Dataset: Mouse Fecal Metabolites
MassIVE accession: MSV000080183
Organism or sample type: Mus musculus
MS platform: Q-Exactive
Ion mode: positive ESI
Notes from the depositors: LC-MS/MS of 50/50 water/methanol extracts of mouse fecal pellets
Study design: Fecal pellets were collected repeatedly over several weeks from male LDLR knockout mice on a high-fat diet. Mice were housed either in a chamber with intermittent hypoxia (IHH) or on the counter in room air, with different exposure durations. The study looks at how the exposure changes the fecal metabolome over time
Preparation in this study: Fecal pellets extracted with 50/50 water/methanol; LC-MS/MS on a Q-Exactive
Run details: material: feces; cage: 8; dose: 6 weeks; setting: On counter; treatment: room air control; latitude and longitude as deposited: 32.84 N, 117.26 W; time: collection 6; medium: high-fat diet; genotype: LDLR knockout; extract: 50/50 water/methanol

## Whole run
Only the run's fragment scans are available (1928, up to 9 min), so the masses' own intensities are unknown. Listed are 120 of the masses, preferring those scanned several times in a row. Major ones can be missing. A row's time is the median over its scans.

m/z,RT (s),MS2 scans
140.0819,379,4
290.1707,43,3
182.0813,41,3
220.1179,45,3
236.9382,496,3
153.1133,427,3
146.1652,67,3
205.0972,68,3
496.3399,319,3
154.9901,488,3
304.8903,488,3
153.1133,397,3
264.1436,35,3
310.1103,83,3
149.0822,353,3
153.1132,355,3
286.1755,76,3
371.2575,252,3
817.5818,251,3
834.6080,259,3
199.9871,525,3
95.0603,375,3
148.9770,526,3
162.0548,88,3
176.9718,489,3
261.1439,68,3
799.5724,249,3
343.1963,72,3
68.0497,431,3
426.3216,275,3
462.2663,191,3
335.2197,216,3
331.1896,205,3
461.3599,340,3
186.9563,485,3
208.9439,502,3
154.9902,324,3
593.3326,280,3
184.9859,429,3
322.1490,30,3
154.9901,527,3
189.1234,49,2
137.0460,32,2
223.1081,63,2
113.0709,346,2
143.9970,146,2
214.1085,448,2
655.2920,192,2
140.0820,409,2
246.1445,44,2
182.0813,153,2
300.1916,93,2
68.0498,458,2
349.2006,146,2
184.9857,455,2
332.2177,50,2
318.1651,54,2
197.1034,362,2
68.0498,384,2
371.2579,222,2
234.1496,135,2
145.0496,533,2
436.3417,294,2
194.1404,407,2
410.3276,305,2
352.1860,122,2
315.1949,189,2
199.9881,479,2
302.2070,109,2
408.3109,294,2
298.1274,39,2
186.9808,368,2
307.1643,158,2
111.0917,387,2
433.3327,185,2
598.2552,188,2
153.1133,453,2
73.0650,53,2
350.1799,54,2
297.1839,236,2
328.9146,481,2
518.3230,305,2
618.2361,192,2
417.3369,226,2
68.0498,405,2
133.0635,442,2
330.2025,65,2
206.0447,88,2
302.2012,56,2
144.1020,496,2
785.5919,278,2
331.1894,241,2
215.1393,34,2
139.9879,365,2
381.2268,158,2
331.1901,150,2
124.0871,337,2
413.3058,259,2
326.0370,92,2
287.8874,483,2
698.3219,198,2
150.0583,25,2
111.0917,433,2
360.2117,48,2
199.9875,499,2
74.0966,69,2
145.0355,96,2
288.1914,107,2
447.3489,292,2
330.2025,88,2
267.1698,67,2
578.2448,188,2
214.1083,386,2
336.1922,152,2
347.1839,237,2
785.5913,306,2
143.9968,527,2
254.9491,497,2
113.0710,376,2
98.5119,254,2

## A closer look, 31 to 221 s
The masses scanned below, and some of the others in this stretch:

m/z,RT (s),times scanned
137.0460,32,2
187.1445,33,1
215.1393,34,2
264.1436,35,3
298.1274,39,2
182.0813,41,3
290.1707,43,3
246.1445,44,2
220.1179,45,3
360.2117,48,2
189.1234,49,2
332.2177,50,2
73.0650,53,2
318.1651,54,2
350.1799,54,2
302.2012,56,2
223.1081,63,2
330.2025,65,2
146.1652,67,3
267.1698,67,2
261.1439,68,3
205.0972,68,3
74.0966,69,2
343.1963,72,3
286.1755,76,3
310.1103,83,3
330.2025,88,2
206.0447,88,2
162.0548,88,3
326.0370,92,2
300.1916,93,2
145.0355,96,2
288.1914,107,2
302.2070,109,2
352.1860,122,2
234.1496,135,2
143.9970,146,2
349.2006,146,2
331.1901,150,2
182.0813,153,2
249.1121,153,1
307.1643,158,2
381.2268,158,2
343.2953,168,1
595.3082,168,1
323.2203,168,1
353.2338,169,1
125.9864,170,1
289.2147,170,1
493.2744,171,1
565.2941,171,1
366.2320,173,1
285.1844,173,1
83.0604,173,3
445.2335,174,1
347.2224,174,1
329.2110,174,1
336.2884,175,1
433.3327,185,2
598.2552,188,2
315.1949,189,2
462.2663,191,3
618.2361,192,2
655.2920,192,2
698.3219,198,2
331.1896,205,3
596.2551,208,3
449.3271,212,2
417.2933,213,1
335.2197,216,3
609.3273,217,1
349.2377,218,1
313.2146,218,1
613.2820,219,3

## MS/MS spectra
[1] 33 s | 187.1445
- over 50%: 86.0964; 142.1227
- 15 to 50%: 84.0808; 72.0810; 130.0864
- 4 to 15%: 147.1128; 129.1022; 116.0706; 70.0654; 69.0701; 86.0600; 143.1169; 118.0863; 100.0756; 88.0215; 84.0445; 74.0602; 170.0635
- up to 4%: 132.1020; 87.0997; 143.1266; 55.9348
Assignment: Best ion formula, uncertain: C9H19N2O2+.
Fragment ions: 69.0701: C5H9+ (loss of C4H10N2O2); 70.0654: C4H8N+ (loss of C5H11NO2); 72.0810: C4H10N+ (loss of C5H9NO2); 74.0602: C3H8NO+ (loss of C6H11NO); 84.0445: C4H6NO+ (loss of C5H13NO); 84.0808: C5H10N+ (loss of C4H9NO2); 86.0600: C4H8NO+ (loss of C5H11NO); 86.0964: C5H12N+ (loss of C4H7NO2); 100.0756: C5H10NO+ (loss of C4H9NO); 116.0706: C5H10NO2+ (loss of C4H9N); 118.0863: C5H12NO2+ (loss of C4H7N); 129.1022: C6H13N2O+ (loss of C3H6O); 130.0864: C6H12NO2+ (loss of C3H7N); 142.1227: C8H16NO+ (loss of CH3NO); 143.1169: C7H15N2O+ (loss of C2H4O); 147.1128: C6H15N2O2+ (loss of C3H4)

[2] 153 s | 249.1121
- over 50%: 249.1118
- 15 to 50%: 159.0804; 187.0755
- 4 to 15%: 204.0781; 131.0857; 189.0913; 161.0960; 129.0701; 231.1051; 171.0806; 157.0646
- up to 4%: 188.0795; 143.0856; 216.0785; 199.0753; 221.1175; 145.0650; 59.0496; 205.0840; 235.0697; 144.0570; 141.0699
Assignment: The ion is C14H17O4+.
Fragment ions: 59.0496: C3H7O+ (loss of C11H10O3); 129.0701: C10H9+ (loss of C4H8O4); 131.0857: C10H11+ (loss of C4H6O4); 141.0699: C11H9+ (loss of C3H8O4); 143.0856: C11H11+ (loss of C3H6O4); 144.0570: C10H8O+•; 145.0650: C10H9O+ (loss of C4H8O3); 157.0646: C11H9O+ (loss of C3H8O3); 159.0804: C11H11O+ (loss of C3H6O3); 161.0960: C11H13O+ (loss of C3H4O3); 171.0806: C12H11O+ (loss of C2H6O3); 187.0755: C12H11O2+ (loss of C2H6O2); 189.0913: C12H13O2+ (loss of C2H4O2); 199.0753: C13H11O2+; 204.0781: C12H12O3+•; 216.0785: C13H12O3+•; 221.1175: C13H17O3+ (loss of CO); 249.1118: precursor

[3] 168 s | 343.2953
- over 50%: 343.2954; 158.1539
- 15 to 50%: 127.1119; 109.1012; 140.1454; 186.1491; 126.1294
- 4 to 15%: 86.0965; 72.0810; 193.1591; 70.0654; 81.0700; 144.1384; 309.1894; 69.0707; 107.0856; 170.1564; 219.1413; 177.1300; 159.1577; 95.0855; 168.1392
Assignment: Best ion formula, uncertain: C19H39N2O3+.
Fragment ions: 69.0707: C5H9+; 70.0654: C4H8N+; 72.0810: C4H10N+; 81.0700: C6H9+; 86.0965: C5H12N+; 95.0855: C7H11+; 107.0856: C8H11+; 109.1012: C8H13+; 127.1119: C8H15O+; 144.1384: C8H18NO+ (loss of C11H21NO2); 158.1539: C9H20NO+ (loss of C10H19NO2); 168.1392: C10H18NO+ (loss of C9H21NO2); 186.1491: C10H20NO2+ (loss of C9H19NO); 343.2954: precursor

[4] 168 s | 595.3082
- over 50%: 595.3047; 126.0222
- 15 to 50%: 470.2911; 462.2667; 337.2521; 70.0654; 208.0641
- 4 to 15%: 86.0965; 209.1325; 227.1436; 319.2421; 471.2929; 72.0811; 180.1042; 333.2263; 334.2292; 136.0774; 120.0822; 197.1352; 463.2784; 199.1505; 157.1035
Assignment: Best ion formula, uncertain: C27H43N6O9+. This spectrum alone may not be enough to confirm it.
Fragment ions: 70.0654: C4H8N+; 72.0811: C4H10N+; 86.0965: C5H12N+; 208.0641: C13H8N2O+•; 209.1325: C16H17+; 227.1436: C16H19O+; 462.2667: C20H38N4O8+•; 470.2911: C26H38N4O4+•; 595.3047: precursor
Structure candidates for C27H42N6O9 [M+H]+, most likely first: CC(O)C(NC(=O)C1CCCN1C(=O)C1CCCN1C(=O)C1CCCN1C(=O)C(N)CO)C(=O)N1CCCC1C(=O)O (in silico), p=12%; other, p=88%

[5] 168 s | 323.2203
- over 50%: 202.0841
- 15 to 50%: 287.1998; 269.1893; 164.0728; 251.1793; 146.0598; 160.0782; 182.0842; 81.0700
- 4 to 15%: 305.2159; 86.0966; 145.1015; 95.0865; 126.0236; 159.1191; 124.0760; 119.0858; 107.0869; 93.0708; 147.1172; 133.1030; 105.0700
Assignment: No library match. Formula: undetermined. Mass differences fit 2 H2O to 287.1998, 3 H2O to 269.1893. Fragments with one fitting formula: 147.1172 C11H15+, 145.1015 C11H13+, 119.0858 C9H11+, 105.0700 C8H9+, 95.0865 C7H11+, 93.0708 C7H9+, 86.0966 C5H12N+, 81.0700 C6H9+.

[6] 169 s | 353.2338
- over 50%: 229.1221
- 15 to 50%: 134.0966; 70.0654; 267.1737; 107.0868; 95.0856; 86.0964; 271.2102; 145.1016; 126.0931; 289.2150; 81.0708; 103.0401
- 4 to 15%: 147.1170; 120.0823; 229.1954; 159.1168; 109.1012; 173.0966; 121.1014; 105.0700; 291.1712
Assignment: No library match. Tentative formulas, best first: C21H29N4O+, score 0.21. Fragments with one fitting formula: 159.1168 C12H15+, 147.1170 C11H15+, 145.1016 C11H13+, 134.0966 C9H12N+, 121.1014 C9H13+, 109.1012 C8H13+, 105.0700 C8H9+, 95.0856 C7H11+, 86.0964 C5H12N+, 81.0708 C6H9+, 70.0654 C4H8N+.

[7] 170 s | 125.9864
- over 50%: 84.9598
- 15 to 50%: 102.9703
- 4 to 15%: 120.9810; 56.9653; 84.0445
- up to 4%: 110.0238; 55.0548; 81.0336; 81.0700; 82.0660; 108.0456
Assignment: Reads as calcium adduct ion (CaC3H4NO2+).

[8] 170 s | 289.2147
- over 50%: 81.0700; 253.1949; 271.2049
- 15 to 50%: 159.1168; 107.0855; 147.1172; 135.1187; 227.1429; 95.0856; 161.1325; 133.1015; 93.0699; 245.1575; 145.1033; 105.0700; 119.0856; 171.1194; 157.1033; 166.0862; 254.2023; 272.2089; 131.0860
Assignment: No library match. Tentative formulas, best first: C19H29O2+, score 0.82. Under C19H29O2+: fragment formulas: 271.2049 C19H27O+, 253.1949 C19H25+, 227.1429 C16H19O+, 161.1325 C12H17+, 159.1168 C12H15+, 147.1172 C11H15+, 133.1015 C10H13+, 131.0860 C10H11+, 119.0856 C9H11+, 107.0855 C8H11+, 105.0700 C8H9+, 95.0856 C7H11+, 93.0699 C7H9+, 81.0700 C6H9+. Mass differences fit H2O to 271.2049, 2 H2O to 253.1949.

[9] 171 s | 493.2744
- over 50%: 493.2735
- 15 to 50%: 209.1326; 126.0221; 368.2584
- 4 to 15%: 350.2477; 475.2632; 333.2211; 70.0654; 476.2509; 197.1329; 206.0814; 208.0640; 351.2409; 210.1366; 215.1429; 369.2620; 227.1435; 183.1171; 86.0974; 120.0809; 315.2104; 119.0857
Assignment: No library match. Tentative formulas, best first: C26H41N2O5S+, score 0.40. Mass differences fit H2O to 475.2632. Fragments with one fitting formula: 120.0809 C8H10N+, 119.0857 C9H11+, 86.0974 C5H12N+, 70.0654 C4H8N+.

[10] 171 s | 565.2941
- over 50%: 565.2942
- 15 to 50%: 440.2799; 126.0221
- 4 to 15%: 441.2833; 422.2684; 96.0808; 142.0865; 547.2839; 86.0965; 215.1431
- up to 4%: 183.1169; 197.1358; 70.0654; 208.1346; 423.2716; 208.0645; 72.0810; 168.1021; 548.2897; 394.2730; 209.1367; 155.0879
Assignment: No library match. Tentative formulas, best first: C29H45N2O7S+, score 0.24. Mass differences fit H2O to 547.2839. Fragments with one fitting formula: 96.0808 C6H10N+, 86.0965 C5H12N+, 72.0810 C4H10N+, 70.0654 C4H8N+.

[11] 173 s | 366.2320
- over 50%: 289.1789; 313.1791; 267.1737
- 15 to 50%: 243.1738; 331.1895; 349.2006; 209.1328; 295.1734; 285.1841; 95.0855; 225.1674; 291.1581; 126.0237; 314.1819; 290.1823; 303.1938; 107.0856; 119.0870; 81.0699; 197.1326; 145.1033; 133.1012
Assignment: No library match. Formula: undetermined. Fragments with one fitting formula: 133.1012 C10H13+, 107.0856 C8H11+, 95.0855 C7H11+, 81.0699 C6H9+.

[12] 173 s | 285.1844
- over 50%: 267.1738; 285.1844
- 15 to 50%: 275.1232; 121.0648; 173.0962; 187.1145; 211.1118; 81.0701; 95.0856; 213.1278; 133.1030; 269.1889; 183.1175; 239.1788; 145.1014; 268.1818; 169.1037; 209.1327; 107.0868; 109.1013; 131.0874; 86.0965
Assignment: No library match. Formula: undetermined. Mass differences fit H2O to 267.1738, CH2O2 to 239.1788. Fragments with one fitting formula: 145.1014 C11H13+, 109.1013 C8H13+, 95.0856 C7H11+, 86.0965 C5H12N+, 81.0701 C6H9+.

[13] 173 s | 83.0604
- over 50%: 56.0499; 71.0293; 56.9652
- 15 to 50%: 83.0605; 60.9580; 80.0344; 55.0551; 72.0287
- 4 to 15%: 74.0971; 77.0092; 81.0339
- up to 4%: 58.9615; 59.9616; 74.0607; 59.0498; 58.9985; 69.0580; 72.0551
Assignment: The ion is C4H7N2+. A better scan would help confirm this. Much of the strong signal is not assigned to this ion.

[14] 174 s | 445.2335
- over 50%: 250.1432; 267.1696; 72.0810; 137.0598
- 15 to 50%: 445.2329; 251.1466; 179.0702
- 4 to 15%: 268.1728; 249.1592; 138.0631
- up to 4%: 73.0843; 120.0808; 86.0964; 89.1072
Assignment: [M+H]+ of C24H32N2O6; best candidate, uncertain: JBIR-94, COc1cc(CCC(=O)NCCCCNC(=O)CCc2ccc(O)c(OC)c2)ccc1O. Likely class: Phenols.
Fragment ions: 72.0810: C4H10N+; 137.0598: C8H9O2+; 179.0702: C10H11O3+; 249.1592: C14H21N2O2+ (loss of C10H12O4); 250.1432: C14H20NO3+ (loss of C10H13NO3); 267.1696: C14H23N2O3+ (loss of C10H10O3); 445.2329: precursor
Structure candidates for C24H32N2O6 [M+H]+, most likely first: JBIR-94, COc1cc(CCC(=O)NCCCCNC(=O)CCc2ccc(O)c(OC)c2)ccc1O, p=70%; other, p=30%

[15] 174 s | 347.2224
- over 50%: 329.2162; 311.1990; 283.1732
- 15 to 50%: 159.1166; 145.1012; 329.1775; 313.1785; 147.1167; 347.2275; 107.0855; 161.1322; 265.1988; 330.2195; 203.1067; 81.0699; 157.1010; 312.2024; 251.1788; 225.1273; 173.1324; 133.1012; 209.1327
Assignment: Likely formula C21H30O4 ([M+H]+, ion C21H31O4+).
Fragment ions: 81.0699: C6H9+; 107.0855: C8H11+; 133.1012: C10H13+; 145.1012: C11H13+; 147.1167: C11H15+; 157.1010: C12H13+ (loss of C9H18O4); 159.1166: C12H15+ (loss of C9H16O4); 161.1322: C12H17+ (loss of C9H14O4); 173.1324: C13H17+ (loss of C8H14O4); 203.1067: C13H15O2+ (loss of C8H16O2); 251.1788: C19H23+; 311.1990: C21H27O2+ (loss of 2 H2O); 313.1785: C20H25O3+

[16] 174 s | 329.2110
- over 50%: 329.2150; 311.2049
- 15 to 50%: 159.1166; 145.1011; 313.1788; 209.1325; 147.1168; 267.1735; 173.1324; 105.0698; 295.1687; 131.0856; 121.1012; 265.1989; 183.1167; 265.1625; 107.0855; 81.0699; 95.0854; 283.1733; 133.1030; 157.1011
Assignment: Appears at about the same time as scan 15, and the two masses fit one molecule, C21H30O4, as [M+H]+ there and [M+H-H2O]+ here. That would make the ion C21H29O3+.
Fragment ions: 81.0699: C6H9+; 95.0854: C7H11+; 105.0698: C8H9+; 107.0855: C8H11+; 121.1012: C9H13+; 131.0856: C10H11+ (loss of C11H18O3); 145.1011: C11H13+ (loss of C10H16O3); 147.1168: C11H15+ (loss of C10H14O3); 157.1011: C12H13+ (loss of C9H16O3); 159.1166: C12H15+ (loss of C9H14O3); 173.1324: C13H17+ (loss of C8H12O3); 183.1167: C14H15+ (loss of C7H14O3); 209.1325: C16H17+ (loss of C5H12O3); 267.1735: C19H23O+ (loss of C2H6O2); 295.1687: C20H23O2+; 313.1788: C20H25O3+ (loss of CH4); 329.2150: precursor

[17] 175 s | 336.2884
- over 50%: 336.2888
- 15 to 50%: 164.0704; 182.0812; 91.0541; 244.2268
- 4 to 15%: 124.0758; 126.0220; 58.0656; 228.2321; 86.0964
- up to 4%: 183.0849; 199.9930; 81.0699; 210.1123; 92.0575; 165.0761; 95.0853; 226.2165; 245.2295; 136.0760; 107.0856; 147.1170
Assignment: The ion is C21H38NO2+.

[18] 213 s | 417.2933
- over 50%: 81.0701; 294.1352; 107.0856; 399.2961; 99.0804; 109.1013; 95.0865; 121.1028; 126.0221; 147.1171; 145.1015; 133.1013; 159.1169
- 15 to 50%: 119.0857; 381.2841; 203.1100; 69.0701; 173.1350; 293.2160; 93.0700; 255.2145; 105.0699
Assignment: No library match. Formula: undetermined. Fragments with one fitting formula: 159.1169 C12H15+, 147.1171 C11H15+, 145.1015 C11H13+, 133.1013 C10H13+, 119.0857 C9H11+, 109.1013 C8H13+, 107.0856 C8H11+, 105.0699 C8H9+, 95.0865 C7H11+, 93.0700 C7H9+, 81.0701 C6H9+, 69.0701 C5H9+.

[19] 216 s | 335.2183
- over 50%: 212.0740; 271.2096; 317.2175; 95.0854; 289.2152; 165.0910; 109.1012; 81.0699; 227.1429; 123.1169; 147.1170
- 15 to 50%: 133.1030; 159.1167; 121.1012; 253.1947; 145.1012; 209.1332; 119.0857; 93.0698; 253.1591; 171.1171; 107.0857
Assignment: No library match. Formula: undetermined. Fragments with one fitting formula: 123.1169 C9H15+, 121.1012 C9H13+, 119.0857 C9H11+, 109.1012 C8H13+, 107.0857 C8H11+, 95.0854 C7H11+, 93.0698 C7H9+, 81.0699 C6H9+.

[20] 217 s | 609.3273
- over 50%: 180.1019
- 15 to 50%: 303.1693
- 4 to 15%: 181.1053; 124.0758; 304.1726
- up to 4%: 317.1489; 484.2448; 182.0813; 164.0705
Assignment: Best ion formula, uncertain: C33H45N4O7+. Likely class: Tetrapyrroles and derivatives.
Fragment ions: 124.0758: C7H10NO+; 180.1019: C10H14NO2+; 303.1693: C17H23N2O3+

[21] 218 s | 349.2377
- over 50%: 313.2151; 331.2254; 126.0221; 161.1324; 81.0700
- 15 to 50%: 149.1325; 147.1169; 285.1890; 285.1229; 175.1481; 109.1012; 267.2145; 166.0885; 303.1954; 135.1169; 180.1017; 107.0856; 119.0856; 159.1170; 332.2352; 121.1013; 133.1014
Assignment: Likely formula C21H32O4 ([M+H]+, ion C21H33O4+).
Fragment ions: 81.0700: C6H9+; 107.0856: C8H11+; 109.1012: C8H13+; 119.0856: C9H11+; 121.1013: C9H13+; 133.1014: C10H13+; 135.1169: C10H15+; 147.1169: C11H15+; 149.1325: C11H17+; 159.1170: C12H15+ (loss of C9H18O4); 161.1324: C12H17+ (loss of C9H16O4); 175.1481: C13H19+ (loss of C8H14O4); 303.1954: C19H27O3+ (loss of C2H6O); 313.2151: C21H29O2+ (loss of 2 H2O); 331.2254: C21H31O3+ (loss of H2O); 332.2352: C21H32O3+•
Structure candidates for C21H32O4 [M+H]+, most likely first: Alfadolone, CC12CC(=O)C3C(CCC4CC(O)CCC43C)C1CCC2C(=O)CO, p=38%; CC(=O)C1(O)CCC2C3CCC4CC(O)CCC4(C)C3C(=O)CC21C, p=10%; other, p=52%

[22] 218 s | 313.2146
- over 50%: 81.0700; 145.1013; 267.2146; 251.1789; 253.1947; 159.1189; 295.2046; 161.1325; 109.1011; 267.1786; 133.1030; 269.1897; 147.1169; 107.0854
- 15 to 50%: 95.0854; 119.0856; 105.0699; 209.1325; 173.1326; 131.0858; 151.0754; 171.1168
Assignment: Elutes with scan 21, and together they fit one molecule, C21H32O4, as [M+H]+ there and [M+H-2H2O]+ here. From this scan alone: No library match. Formula: undetermined. Mass differences fit H2O to 295.2046, C2H4O2 to 253.1947. Fragments with one fitting formula: 173.1326 C13H17+, 171.1168 C13H15+, 161.1325 C12H17+, 147.1169 C11H15+, 145.1013 C11H13+, 131.0858 C10H11+, 119.0856 C9H11+, 109.1011 C8H13+, 107.0854 C8H11+, 105.0699 C8H9+, 95.0854 C7H11+, 81.0700 C6H9+.

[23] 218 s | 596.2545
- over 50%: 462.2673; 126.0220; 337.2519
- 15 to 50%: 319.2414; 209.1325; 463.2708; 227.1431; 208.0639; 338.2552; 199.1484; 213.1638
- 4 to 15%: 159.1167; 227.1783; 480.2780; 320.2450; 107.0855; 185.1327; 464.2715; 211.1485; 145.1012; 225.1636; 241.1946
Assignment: Tentatively 3-Sulfocholyltaurine, CC(CCC(=O)NCCS(=O)(=O)O)C1CCC2C3C(O)CC4CC(OS(=O)(=O)O)CCC4(C)C3CC(O)C12C or a related isomer (C26H45NO10S2, [M+H]+). Likely class: Steroids and steroid derivatives.
Fragment ions: 107.0855: C8H11+; 126.0220: C2H8NO3S+; 145.1012: C11H13+; 159.1167: C12H15+; 185.1327: C14H17+; 199.1484: C15H19+; 208.0639: C7H14NO4S+; 209.1325: C16H17+; 211.1485: C16H19+; 213.1638: C16H21+; 225.1636: C17H21+; 227.1431: C16H19O+; 227.1783: C17H23+; 241.1946: C18H25+; 319.2414: C24H31+; 337.2519: C24H33O+; 462.2673: C22H40NO9+ (loss of C4H6OS2); 480.2780: C22H42NO10+ (loss of C4H4S2)
Structure candidates for C26H45NO10S2 [M+H]+, most likely first: 3-Sulfocholyltaurine, CC(CCC(=O)NCCS(=O)(=O)O)C1CCC2C3C(O)CC4CC(OS(=O)(=O)O)CCC4(C)C3CC(O)C12C, p=40%; CC(CCC(=O)NCCS(=O)(=O)O)C1CCC2C3C(OS(=O)(=O)O)CC4CC(O)CCC4(C)C3CC(O)C12C, p=13%; CC(CCC(=O)NCCS(=O)(=O)O)C1CCC2C3C(OS(=O)(=O)O)C(O)C4CC(O)CCC4(C)C3CCC12C, p=6%; other, p=41%

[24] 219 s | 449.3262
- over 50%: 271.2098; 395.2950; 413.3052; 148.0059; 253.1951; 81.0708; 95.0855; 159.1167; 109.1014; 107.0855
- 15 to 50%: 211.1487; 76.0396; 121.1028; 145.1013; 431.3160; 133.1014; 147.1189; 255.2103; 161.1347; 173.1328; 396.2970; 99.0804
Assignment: The ion is C27H45O5+. Likely class: Steroids and steroid derivatives. A better scan would help confirm this.
Fragment ions: 81.0708: C6H9+; 95.0855: C7H11+; 99.0804: C6H11O+; 107.0855: C8H11+; 109.1014: C8H13+; 133.1014: C10H13+; 145.1013: C11H13+; 159.1167: C12H15+; 173.1328: C13H17+; 211.1487: C16H19+; 255.2103: C19H27+ (loss of C8H18O5); 395.2950: C27H39O2+ (loss of 3 H2O); 413.3052: C27H41O3+ (loss of 2 H2O); 431.3160: C27H43O4+ (loss of H2O)
Structure candidates for C27H44O5 [M+H]+, most likely first: CC1CCC2(OC1)OC1CC3C4CC(O)C5CC(O)CCC5(C)C4CCC3(C)C1C2(C)O, p=13%; other, p=87%

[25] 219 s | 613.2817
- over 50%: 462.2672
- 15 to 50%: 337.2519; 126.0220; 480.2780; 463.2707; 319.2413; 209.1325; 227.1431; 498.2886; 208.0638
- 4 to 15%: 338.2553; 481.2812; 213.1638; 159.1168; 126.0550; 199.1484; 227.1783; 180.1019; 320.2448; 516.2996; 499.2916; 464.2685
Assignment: Tentatively 3-Sulfocholyltaurine, CC(CCC(=O)NCCS(=O)(=O)O)C1CCC2C3C(O)CC4CC(OS(=O)(=O)O)CCC4(C)C3CC(O)C12C or a related isomer (C26H45NO10S2, [M+NH4]+). Likely class: Steroids and steroid derivatives.
Fragment ions: 126.0220: C2H8NO3S+; 126.0550: C6H8NO2+; 159.1168: C12H15+; 180.1019: C10H14NO2+; 199.1484: C15H19+; 208.0638: C7H14NO4S+; 213.1638: C16H21+; 227.1431: C16H19O+; 227.1783: C17H23+; 462.2672: C22H40NO9+ (loss of C4H9NOS2); 464.2685: C22H42NO7S+ (loss of C4H7NO3S); 480.2780: C22H42NO10+ (loss of C4H7NS2); 516.2996: C26H46NO7S+ (loss of H3NO3S)
Structure candidates for C26H45NO10S2 [M+NH4]+, most likely first: 3-Sulfocholyltaurine, CC(CCC(=O)NCCS(=O)(=O)O)C1CCC2C3C(O)CC4CC(OS(=O)(=O)O)CCC4(C)C3CC(O)C12C, p=28%; CC(CCC(=O)NCCS(=O)(=O)O)C1CCC2C3C(OS(=O)(=O)O)CC4CC(O)CCC4(C)C3CC(O)C12C, p=14%; CC(CCC(=O)NCCS(=O)(=O)O)C1CCC2C3C(O)CC4CC(O)CCC4(C)C3CC(OS(=O)(=O)O)C12C (in silico), p=3%; other, p=55%

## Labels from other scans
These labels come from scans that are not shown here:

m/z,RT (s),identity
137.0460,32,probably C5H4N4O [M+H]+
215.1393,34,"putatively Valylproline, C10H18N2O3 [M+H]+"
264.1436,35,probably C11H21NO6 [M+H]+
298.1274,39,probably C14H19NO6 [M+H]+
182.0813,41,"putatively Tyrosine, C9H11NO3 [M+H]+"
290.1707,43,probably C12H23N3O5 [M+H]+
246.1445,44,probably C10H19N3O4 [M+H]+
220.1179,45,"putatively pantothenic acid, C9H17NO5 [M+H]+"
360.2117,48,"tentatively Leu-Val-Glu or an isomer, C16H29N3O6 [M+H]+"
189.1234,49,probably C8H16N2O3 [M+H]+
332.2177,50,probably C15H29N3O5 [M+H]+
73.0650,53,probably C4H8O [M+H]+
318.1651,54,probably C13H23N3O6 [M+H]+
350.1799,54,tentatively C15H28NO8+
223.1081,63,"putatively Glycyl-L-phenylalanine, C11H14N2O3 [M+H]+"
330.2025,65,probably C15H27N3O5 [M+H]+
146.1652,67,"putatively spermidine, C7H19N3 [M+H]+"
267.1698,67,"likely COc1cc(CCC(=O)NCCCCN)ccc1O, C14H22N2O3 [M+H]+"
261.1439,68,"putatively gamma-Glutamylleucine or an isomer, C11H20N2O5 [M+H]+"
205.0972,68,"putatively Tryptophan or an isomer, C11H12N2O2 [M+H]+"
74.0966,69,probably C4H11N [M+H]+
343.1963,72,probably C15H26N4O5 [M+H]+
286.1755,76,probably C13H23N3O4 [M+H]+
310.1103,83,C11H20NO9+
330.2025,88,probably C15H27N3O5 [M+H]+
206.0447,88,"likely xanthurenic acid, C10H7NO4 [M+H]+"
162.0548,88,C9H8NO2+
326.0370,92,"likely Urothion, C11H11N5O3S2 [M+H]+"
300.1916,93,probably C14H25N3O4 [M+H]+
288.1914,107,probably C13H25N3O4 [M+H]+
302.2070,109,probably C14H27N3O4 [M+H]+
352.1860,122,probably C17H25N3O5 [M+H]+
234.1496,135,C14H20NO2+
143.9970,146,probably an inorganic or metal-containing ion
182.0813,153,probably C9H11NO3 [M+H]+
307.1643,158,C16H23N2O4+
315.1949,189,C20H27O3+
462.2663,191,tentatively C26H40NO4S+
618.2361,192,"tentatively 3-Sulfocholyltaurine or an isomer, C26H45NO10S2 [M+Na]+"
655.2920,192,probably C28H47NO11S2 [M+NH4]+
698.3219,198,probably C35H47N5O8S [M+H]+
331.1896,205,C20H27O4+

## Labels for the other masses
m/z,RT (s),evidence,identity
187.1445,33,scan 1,tentatively C9H19N2O2+
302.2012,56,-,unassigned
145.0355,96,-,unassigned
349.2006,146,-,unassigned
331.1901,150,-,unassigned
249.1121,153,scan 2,C14H17O4+
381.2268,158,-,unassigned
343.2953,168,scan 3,tentatively C19H39N2O3+
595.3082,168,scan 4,tentatively C27H43N6O9+
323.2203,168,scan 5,unassigned
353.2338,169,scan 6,unassigned
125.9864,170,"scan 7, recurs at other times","probably a calcium adduct ion (perhaps background, or a peak's tail)"
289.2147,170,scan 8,unassigned
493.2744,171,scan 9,unassigned
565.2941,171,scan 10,unassigned
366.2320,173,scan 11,unassigned
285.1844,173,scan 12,unassigned
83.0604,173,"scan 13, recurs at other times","probably C4H7N2+ (the spectrum may be mixed) (perhaps background, or a peak's tail)"
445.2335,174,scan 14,"tentatively JBIR-94, C24H32N2O6 [M+H]+"
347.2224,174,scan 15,probably C21H30O4 [M+H]+
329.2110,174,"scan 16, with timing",probably [M+H-H2O]+ of the molecule that gives 347.2224 (C21H30O4)
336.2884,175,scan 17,probably C21H38NO2+
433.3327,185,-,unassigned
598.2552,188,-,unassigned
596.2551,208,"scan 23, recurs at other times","tentatively 3-Sulfocholyltaurine or an isomer, C26H45NO10S2 [M+H]+ (perhaps background, or a peak's tail)"
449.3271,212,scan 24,probably C27H45O5+
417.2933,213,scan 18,unassigned
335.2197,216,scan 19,unassigned
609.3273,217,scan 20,tentatively C33H45N4O7+
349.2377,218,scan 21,probably C21H32O4 [M+H]+
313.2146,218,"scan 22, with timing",probably [M+H-2H2O]+ of the molecule that gives 349.2377 (C21H32O4)
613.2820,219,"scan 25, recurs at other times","tentatively 3-Sulfocholyltaurine or an isomer, C26H45NO10S2 [M+NH4]+ (perhaps background, or a peak's tail)"

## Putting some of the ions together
- At 174 s, 2 masses probably come from one molecule, C21H30O4: 347.2224 [M+H]+ and 329.2110 [M+H-H2O]+.
- At 218 s, 2 masses probably come from one molecule, C21H32O4: 349.2377 [M+H]+ and 313.2146 [M+H-2H2O]+.